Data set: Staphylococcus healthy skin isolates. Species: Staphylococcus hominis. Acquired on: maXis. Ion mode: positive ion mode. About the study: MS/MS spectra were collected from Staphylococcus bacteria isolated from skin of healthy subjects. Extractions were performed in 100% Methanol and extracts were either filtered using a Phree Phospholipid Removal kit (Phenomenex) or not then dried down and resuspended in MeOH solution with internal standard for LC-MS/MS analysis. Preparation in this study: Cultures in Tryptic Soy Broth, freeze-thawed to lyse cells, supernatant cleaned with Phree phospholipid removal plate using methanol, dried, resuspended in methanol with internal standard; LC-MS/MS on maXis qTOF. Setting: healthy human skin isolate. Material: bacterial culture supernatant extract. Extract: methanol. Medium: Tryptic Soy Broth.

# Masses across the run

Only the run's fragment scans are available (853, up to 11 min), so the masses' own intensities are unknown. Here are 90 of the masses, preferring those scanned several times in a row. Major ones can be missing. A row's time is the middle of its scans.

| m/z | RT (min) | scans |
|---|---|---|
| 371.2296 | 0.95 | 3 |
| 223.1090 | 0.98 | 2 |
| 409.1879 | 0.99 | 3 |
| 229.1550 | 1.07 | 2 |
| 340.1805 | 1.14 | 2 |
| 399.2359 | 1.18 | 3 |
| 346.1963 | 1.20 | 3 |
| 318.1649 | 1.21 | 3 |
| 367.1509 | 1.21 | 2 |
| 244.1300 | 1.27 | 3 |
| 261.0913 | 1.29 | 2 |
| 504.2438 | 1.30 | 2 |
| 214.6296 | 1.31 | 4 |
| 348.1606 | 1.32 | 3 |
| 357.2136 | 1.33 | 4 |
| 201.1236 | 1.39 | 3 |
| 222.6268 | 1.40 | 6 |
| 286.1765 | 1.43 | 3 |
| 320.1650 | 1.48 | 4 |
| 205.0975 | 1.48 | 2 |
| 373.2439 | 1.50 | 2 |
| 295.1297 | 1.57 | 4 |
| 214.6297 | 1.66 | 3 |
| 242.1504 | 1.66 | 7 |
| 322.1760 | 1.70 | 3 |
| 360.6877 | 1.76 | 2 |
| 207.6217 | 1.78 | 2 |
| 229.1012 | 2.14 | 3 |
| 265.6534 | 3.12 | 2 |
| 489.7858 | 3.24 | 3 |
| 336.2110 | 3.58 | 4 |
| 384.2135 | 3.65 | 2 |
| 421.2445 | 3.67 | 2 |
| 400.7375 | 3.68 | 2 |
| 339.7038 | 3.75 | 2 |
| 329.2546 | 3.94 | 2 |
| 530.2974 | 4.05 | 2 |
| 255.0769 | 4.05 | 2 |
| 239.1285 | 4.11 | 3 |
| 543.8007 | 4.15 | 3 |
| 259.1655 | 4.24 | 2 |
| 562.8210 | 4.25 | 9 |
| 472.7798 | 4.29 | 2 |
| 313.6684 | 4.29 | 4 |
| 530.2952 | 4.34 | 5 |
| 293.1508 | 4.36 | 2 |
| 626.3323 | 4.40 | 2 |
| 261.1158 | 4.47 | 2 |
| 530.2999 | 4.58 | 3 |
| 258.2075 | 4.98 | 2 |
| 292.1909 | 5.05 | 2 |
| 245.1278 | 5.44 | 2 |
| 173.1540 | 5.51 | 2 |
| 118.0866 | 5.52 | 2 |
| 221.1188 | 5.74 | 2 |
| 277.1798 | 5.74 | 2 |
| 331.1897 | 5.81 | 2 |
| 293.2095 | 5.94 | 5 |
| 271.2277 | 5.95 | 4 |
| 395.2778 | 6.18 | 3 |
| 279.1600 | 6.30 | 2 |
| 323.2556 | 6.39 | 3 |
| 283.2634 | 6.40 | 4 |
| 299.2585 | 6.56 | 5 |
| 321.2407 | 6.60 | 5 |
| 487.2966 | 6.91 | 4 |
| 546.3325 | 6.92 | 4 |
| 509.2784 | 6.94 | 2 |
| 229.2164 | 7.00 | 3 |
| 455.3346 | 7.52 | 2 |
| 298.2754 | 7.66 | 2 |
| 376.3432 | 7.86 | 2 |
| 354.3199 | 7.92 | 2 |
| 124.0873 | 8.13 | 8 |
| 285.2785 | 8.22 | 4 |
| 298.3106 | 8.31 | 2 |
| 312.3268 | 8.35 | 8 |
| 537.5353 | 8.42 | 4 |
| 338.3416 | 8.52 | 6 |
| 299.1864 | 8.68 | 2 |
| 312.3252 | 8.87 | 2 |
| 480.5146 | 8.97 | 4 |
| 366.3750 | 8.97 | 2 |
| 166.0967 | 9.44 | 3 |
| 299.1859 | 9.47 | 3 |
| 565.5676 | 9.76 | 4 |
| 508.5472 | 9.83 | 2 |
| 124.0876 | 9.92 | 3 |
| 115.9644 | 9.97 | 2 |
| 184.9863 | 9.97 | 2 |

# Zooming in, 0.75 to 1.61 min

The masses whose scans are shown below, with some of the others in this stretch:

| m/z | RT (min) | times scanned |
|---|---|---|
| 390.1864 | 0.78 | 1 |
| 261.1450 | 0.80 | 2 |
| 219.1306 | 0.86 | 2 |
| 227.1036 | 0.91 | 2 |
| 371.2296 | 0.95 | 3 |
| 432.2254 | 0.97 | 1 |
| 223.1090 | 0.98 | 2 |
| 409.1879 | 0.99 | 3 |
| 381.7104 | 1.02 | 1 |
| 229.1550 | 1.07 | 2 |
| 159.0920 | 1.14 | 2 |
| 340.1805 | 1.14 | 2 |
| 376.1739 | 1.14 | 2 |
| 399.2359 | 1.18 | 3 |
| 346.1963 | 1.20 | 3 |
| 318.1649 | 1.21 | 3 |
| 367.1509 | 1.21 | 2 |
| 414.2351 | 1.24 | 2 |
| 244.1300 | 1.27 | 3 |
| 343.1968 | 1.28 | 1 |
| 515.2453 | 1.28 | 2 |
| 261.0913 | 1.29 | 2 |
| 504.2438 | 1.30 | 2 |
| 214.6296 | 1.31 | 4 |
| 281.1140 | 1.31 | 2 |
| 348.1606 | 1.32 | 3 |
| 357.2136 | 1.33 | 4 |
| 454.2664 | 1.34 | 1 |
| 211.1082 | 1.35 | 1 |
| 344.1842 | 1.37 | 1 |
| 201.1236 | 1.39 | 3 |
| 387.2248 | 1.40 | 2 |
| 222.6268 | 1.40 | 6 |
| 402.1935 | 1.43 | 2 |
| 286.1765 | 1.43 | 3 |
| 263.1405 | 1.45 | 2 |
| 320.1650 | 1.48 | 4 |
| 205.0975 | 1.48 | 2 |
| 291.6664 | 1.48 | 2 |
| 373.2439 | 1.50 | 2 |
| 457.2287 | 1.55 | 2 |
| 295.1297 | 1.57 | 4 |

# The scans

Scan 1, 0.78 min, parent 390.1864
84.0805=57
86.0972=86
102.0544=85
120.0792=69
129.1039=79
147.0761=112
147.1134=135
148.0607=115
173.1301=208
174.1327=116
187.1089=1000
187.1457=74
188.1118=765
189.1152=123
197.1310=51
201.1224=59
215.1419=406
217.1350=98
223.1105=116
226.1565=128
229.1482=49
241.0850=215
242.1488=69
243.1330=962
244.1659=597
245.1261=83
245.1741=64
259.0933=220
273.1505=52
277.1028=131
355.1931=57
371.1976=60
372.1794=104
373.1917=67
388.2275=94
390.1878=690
Best ion formula, uncertain: C16H28N3O8+. A better scan would help confirm this. (p = 0.67).
Annotated peaks: 84.0805 C5H10N+; 86.0972 C5H12N+; 102.0544 C4H8NO2+; 120.0792 C8H10N+; 129.1039 C6H13N2O+; 147.0761 C5H11N2O3+; 147.1134 C6H15N2O2+; 148.0607 C5H10NO4+; 173.1301 C8H17N2O2+; 187.1089 C8H15N2O3+; 197.1310 C15H17+; 201.1224 C9H17N2O3+; 215.1419 C15H19O+; 217.1350 C13H17N2O+; 226.1565 C11H20N3O2+; 241.0850 C15H13O3+; 242.1488 C11H20N3O3+; 243.1330 C11H19N2O4+; 244.1659 C11H22N3O3+; 245.1261 C14H17N2O2+; 245.1741 C13H25O4+; 277.1028 C10H17N2O7+; 372.1794 C16H26N3O7+ (loss of H2O); 390.1878 precursor
Chance of each structure for C16H27N3O8 [M+H]+: Ile-Glu-Glu, CCC(C)C(N)C(=O)NC(CCC(=O)O)C(=O)NC(CCC(=O)O)C(=O)O, p=0.13; Leu-Glu-Glu, CC(C)CC(N)C(=O)NC(CCC(=O)O)C(=O)NC(CCC(=O)O)C(=O)O, p=0.08; something else, p=0.79

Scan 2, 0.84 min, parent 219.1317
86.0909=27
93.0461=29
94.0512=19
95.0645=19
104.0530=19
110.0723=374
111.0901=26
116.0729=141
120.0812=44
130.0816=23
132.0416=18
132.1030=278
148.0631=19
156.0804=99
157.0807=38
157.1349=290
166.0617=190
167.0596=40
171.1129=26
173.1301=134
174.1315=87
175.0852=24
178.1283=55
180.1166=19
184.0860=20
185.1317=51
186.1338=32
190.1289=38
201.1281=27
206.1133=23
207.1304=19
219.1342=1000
Best ion formula, uncertain: C9H19N2O4+. This spectrum alone may not be enough to confirm it. (p = 0.51).
Annotated peaks: 93.0461 C5H5N2+; 94.0512 C2H8NO3+; 111.0901 C6H11N2+; 120.0812 C8H10N+; 132.1030 C6H14NO2+ (loss of C3H5NO2); 157.1349 C8H17N2O+ (loss of CH2O3); 171.1129 C8H15N2O2+ (loss of CH4O2); 173.1301 C8H17N2O2+ (loss of CH2O2); 219.1342 precursor

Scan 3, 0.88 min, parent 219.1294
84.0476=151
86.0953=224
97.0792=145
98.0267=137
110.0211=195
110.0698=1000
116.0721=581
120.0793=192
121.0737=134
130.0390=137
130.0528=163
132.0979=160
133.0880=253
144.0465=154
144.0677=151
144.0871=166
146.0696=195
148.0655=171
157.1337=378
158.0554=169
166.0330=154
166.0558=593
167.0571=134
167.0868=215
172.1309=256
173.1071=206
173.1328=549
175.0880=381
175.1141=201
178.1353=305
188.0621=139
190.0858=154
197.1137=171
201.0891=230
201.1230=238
Possibly a dimer of the ion at 110.0698.

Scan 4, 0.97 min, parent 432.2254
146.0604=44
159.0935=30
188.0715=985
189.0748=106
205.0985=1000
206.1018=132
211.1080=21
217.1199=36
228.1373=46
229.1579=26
[M+H]+ of C21H29N5O5; a weak lead is CC(C)CC(NC(=O)C(N)CC(N)=O)C(=O)NC(Cc1c[nH]c2ccccc12)C(=O)O or something close to it. (p = 0.52). Likely class: Polypeptides.
Annotated peaks: 146.0604 C9H8NO+; 188.0715 C11H10NO2+; 228.1373 C15H18NO+
Chance of each structure for C21H29N5O5 [M+H]+: CC(C)CC(NC(=O)C(N)CC(N)=O)C(=O)NC(Cc1c[nH]c2ccccc12)C(=O)O, p=0.23; CCC(C)C(NC(=O)C(N)CC(N)=O)C(=O)NC(Cc1c[nH]c2ccccc12)C(=O)O, p=0.07; something else, p=0.70

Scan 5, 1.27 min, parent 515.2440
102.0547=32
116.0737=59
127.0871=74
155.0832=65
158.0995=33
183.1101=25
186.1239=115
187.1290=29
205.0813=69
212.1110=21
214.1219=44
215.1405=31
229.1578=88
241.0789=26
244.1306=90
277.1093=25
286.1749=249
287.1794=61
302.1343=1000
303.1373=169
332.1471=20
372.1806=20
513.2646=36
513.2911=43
Likely formula C21H34N6O9 ([M+H]+, ion C21H35N6O9+). (p = 0.89).
Annotated peaks: 127.0871 C6H11N2O+; 186.1239 C8H16N3O2+; 214.1219 C14H16NO+; 229.1578 C16H21O+; 302.1343 C12H20N3O6+
Chance of each structure for C21H34N6O9 [M+H]+: CC(C)C(NC(=O)C(N)CC(N)=O)C(=O)N1CCCC1C(=O)NCC(=O)NC(CCC(=O)O)C(=O)O (in silico), p=0.13; something else, p=0.87

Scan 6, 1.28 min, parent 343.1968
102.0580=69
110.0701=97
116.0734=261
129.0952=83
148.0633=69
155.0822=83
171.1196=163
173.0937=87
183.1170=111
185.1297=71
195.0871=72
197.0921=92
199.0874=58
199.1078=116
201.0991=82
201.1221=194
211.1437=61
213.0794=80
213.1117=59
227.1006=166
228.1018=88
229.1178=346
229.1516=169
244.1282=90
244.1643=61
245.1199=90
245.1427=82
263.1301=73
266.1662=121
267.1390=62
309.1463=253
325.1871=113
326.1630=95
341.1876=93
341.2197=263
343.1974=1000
Best ion formula, uncertain: C15H27N4O5+. A better scan would help confirm this. (p = 0.66).
Annotated peaks: 110.0701 C5H8N3+; 155.0822 C7H11N2O2+; 185.1297 C9H17N2O2+; 195.0871 C8H11N4O2+; 197.0921 C9H13N2O3+; 199.0874 C12H11N2O+; 199.1078 C9H15N2O3+; 201.0991 C7H13N4O3+; 201.1221 C9H17N2O3+; 211.1437 C11H19N2O2+; 227.1006 C10H15N2O4+; 228.1018 C14H14NO2+; 229.1178 C10H17N2O4+; 229.1516 C11H21N2O3+; 244.1282 C10H18N3O4+ (loss of C5H9NO); 244.1643 C11H22N3O3+ (loss of C4H5NO2); 325.1871 C15H25N4O4+ (loss of H2O); 343.1974 precursor

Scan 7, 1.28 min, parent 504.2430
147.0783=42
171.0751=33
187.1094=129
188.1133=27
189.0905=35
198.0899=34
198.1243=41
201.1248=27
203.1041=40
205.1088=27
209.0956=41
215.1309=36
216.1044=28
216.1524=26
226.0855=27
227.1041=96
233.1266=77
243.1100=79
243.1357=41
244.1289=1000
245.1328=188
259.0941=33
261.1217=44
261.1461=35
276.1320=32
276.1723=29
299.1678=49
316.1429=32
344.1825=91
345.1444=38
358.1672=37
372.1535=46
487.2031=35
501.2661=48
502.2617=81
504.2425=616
Likely formula C24H33N5O7 ([M+H]+, ion C24H34N5O7+). A better scan would help confirm this. (p = 0.89).
Annotated peaks: 198.1243 C9H16N3O2+; 209.0956 C15H13O+; 244.1289 C10H18N3O4+; 504.2425 precursor
Chance of each structure for C24H33N5O7 [M+H]+: NC(=O)CCC(NC(=O)C1CCCN1C(=O)C(Cc1ccc(O)cc1)NC(=O)C1CCCN1)C(=O)O (in silico), p=0.13; something else, p=0.87

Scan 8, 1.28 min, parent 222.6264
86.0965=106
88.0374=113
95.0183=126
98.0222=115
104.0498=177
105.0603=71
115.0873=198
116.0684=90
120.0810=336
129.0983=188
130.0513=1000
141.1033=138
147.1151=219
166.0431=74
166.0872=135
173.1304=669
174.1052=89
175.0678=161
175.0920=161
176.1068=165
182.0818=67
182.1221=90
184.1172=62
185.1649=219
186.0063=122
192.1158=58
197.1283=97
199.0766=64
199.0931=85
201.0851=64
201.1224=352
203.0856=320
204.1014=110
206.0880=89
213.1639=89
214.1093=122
No annotation.

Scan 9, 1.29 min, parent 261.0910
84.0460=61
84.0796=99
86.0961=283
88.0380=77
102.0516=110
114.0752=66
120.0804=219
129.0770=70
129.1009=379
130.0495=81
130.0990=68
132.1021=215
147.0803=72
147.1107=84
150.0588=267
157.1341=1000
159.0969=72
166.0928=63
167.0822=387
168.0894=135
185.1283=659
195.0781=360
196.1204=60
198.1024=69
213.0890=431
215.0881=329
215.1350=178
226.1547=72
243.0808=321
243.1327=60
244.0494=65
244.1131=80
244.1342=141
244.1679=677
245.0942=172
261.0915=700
[M+H]+ of C10H16N2O4S; a weak lead is PyroGlu-Met, CSCCC(NC(=O)C1CCC(=O)N1)C(=O)O or something close to it. A better scan would help confirm this. (p = 0.62).
Annotated peaks: 84.0460 C4H6NO+; 84.0796 C5H10N+; 86.0961 C5H12N+; 88.0380 C3H6NO2+; 120.0804 C8H10N+; 129.1009 C6H13N2O+; 130.0495 C5H8NO3+; 132.1021 C6H14NO2+; 147.1107 C6H15N2O2+; 150.0588 C5H12NO2S+; 157.1341 C8H17N2O+; 167.0822 C8H11N2O2+ (loss of C2H6O2S); 185.1283 C9H17N2O2+ (loss of CO2S); 243.0808 C10H15N2O3S+ (loss of H2O); 261.0915 precursor
Chance of each structure for C10H16N2O4S [M+H]+: PyroGlu-Met, CSCCC(NC(=O)C1CCC(=O)N1)C(=O)O, p=0.23; something else, p=0.77

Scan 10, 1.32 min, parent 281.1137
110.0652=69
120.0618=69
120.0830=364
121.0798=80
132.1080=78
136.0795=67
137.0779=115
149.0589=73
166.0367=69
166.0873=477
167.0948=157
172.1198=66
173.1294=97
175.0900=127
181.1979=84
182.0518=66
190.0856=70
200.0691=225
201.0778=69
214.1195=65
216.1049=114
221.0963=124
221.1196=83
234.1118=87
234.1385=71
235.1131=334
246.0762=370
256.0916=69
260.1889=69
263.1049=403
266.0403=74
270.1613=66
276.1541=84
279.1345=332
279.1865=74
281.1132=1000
[M+H]+ of C13H16N2O5; a weak lead is Asp-Phe, NC(CC(=O)O)C(=O)NC(Cc1ccccc1)C(=O)O or something close to it.

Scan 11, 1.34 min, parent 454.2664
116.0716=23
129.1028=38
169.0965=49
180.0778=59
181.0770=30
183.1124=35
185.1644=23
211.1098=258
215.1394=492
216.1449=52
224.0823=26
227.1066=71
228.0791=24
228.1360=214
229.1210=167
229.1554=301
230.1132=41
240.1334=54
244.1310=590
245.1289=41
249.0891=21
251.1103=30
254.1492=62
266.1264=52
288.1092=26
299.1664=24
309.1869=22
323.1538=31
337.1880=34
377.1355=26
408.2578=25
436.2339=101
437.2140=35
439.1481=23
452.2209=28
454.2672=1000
Ranked ion formulas (unconfirmed): C26H36N3O4+, score 0.17.

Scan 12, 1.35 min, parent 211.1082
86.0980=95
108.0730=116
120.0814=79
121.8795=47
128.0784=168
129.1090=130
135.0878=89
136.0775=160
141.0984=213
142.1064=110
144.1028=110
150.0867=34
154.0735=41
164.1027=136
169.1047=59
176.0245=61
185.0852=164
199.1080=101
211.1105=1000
Losses from the precursor: C2H5NO2 to 136.0775. Fragments with one fitting formula: 86.0980 C5H12N+. Possible markers: 86.0980 (leucine or isoleucine immonium).

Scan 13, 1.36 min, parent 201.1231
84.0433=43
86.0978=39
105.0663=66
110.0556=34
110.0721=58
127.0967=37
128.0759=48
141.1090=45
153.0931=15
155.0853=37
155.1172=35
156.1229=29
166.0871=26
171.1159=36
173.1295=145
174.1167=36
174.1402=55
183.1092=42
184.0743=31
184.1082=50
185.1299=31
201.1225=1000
The ion is C9H17N2O3+. A better scan would help confirm this.

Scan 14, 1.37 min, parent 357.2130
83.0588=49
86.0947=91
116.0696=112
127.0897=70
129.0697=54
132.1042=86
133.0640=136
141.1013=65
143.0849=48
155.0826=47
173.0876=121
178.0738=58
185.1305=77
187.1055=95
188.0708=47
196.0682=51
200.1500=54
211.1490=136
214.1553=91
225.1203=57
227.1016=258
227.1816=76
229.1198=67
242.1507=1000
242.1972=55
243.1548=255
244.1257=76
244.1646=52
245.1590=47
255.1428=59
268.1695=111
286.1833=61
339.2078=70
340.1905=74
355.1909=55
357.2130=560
Best ion formula, uncertain: C16H29N4O5+. This spectrum alone may not be enough to confirm it. (p = 0.66).
Annotated peaks: 83.0588 C4H7N2+; 86.0947 C5H12N+; 116.0696 C5H10NO2+; 129.0697 C10H9+; 133.0640 C9H9O+; 141.1013 C7H13N2O+; 143.0849 C11H11+; 155.0826 C7H11N2O2+; 185.1305 C14H17+; 187.1055 C8H15N2O3+; 188.0708 C11H10NO2+; 214.1553 C10H20N3O2+; 225.1203 C6H17N4O5+; 227.1016 C10H15N2O4+; 242.1507 C11H20N3O3+; 244.1646 C11H22N3O3+; 255.1428 C11H19N4O3+; 357.2130 precursor
Chance of each structure for C16H28N4O5 [M+H]+: CC(C)CC(N)C(=O)NCC(=O)N1CCCC1C(=O)NC(C)C(=O)O (in silico), p=0.06; CCC(C)C(N)C(=O)NCC(=O)N1CCCC1C(=O)NC(C)C(=O)O (in silico), p=0.05; something else, p=0.89

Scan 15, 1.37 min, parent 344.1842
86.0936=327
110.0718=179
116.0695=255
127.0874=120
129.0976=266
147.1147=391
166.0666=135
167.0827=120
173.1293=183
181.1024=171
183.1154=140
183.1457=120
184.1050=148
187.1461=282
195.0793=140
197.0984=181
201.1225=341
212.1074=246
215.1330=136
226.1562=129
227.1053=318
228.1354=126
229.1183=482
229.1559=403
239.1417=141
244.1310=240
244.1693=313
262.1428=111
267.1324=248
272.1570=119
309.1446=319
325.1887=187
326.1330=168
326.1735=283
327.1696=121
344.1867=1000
Losses from the precursor: H2O to 326.1735. Fragments with one fitting formula: 116.0695 C5H10NO2+.

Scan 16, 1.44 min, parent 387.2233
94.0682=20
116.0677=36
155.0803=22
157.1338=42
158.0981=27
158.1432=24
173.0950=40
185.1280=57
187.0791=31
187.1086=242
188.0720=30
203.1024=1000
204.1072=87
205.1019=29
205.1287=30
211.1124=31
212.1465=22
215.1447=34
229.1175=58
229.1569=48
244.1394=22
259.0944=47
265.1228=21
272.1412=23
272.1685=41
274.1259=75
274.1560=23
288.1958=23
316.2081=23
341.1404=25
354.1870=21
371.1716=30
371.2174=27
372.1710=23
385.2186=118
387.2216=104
Likely formula C17H30N4O6 ([M+H]+, ion C17H31N4O6+). A better scan would help confirm this. (p = 0.80).
Annotated peaks: 157.1338 C8H17N2O+; 173.0950 C12H13O+; 185.1280 C9H17N2O2+; 187.1086 C8H15N2O3+; 203.1024 C8H15N2O4+; 229.1175 C10H17N2O4+; 259.0944 C10H15N2O6+; 274.1259 C12H20NO6+

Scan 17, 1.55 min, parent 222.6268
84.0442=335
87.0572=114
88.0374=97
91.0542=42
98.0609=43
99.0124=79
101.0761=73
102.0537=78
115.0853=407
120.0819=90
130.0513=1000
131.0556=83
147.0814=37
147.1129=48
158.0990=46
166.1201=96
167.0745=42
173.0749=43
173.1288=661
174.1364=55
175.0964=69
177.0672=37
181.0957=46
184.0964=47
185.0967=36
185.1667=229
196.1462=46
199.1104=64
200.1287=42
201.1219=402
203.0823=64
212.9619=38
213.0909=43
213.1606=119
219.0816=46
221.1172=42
Not annotated.

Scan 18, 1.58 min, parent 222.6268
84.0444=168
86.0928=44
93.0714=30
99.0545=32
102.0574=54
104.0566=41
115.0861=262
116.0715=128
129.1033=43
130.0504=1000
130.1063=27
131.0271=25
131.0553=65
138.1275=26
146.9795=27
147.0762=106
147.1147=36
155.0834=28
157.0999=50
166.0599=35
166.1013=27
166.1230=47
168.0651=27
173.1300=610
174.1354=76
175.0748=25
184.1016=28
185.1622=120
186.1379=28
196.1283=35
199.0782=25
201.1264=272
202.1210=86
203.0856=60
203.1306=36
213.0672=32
Unassigned.

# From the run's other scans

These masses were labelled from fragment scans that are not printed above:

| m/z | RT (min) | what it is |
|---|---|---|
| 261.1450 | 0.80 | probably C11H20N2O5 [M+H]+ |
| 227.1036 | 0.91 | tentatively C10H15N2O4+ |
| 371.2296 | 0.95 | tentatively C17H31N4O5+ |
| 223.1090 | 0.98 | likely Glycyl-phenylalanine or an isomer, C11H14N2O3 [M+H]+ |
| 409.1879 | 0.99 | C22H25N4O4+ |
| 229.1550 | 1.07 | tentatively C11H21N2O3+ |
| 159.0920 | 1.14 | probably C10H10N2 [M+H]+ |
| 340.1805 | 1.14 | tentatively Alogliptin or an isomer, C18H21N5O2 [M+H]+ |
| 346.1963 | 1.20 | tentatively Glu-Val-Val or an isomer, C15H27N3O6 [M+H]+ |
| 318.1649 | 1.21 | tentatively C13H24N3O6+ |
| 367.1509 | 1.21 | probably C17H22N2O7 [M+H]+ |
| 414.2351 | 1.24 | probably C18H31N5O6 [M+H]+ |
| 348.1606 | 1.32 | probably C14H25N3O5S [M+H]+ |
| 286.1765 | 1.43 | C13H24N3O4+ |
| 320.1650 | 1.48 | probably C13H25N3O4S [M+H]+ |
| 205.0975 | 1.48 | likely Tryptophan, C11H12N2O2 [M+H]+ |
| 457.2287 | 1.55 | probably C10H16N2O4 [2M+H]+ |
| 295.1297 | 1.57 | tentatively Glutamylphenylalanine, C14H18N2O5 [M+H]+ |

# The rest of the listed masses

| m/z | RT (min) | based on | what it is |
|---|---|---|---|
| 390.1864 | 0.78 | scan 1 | tentatively C16H28N3O8+ |
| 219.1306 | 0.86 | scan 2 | tentatively C9H19N2O4+ |
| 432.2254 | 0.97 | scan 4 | tentatively CC(C)CC(NC(=O)C(N)CC(N)=O)C(=O)NC(Cc1c[nH]c2ccccc12)C(=O)O or an isomer, C21H29N5O5 [M+H]+ |
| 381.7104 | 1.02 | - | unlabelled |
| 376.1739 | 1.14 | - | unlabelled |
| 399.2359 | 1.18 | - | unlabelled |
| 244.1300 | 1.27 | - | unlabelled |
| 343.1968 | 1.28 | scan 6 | tentatively C15H27N4O5+ |
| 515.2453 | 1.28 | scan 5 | probably C21H34N6O9 [M+H]+ |
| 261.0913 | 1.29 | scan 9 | tentatively PyroGlu-Met or an isomer, C10H16N2O4S [M+H]+ |
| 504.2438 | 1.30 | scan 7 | probably C24H33N5O7 [M+H]+ |
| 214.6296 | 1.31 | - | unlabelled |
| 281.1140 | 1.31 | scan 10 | tentatively Asp-Phe or an isomer, C13H16N2O5 [M+H]+ |
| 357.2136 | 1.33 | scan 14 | tentatively C16H29N4O5+ |
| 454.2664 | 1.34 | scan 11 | unlabelled |
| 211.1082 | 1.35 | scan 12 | unlabelled |
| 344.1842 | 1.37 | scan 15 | unlabelled |
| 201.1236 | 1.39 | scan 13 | probably C9H17N2O3+ |
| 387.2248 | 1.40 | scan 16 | probably C17H30N4O6 [M+H]+ |
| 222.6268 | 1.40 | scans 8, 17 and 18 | unlabelled |
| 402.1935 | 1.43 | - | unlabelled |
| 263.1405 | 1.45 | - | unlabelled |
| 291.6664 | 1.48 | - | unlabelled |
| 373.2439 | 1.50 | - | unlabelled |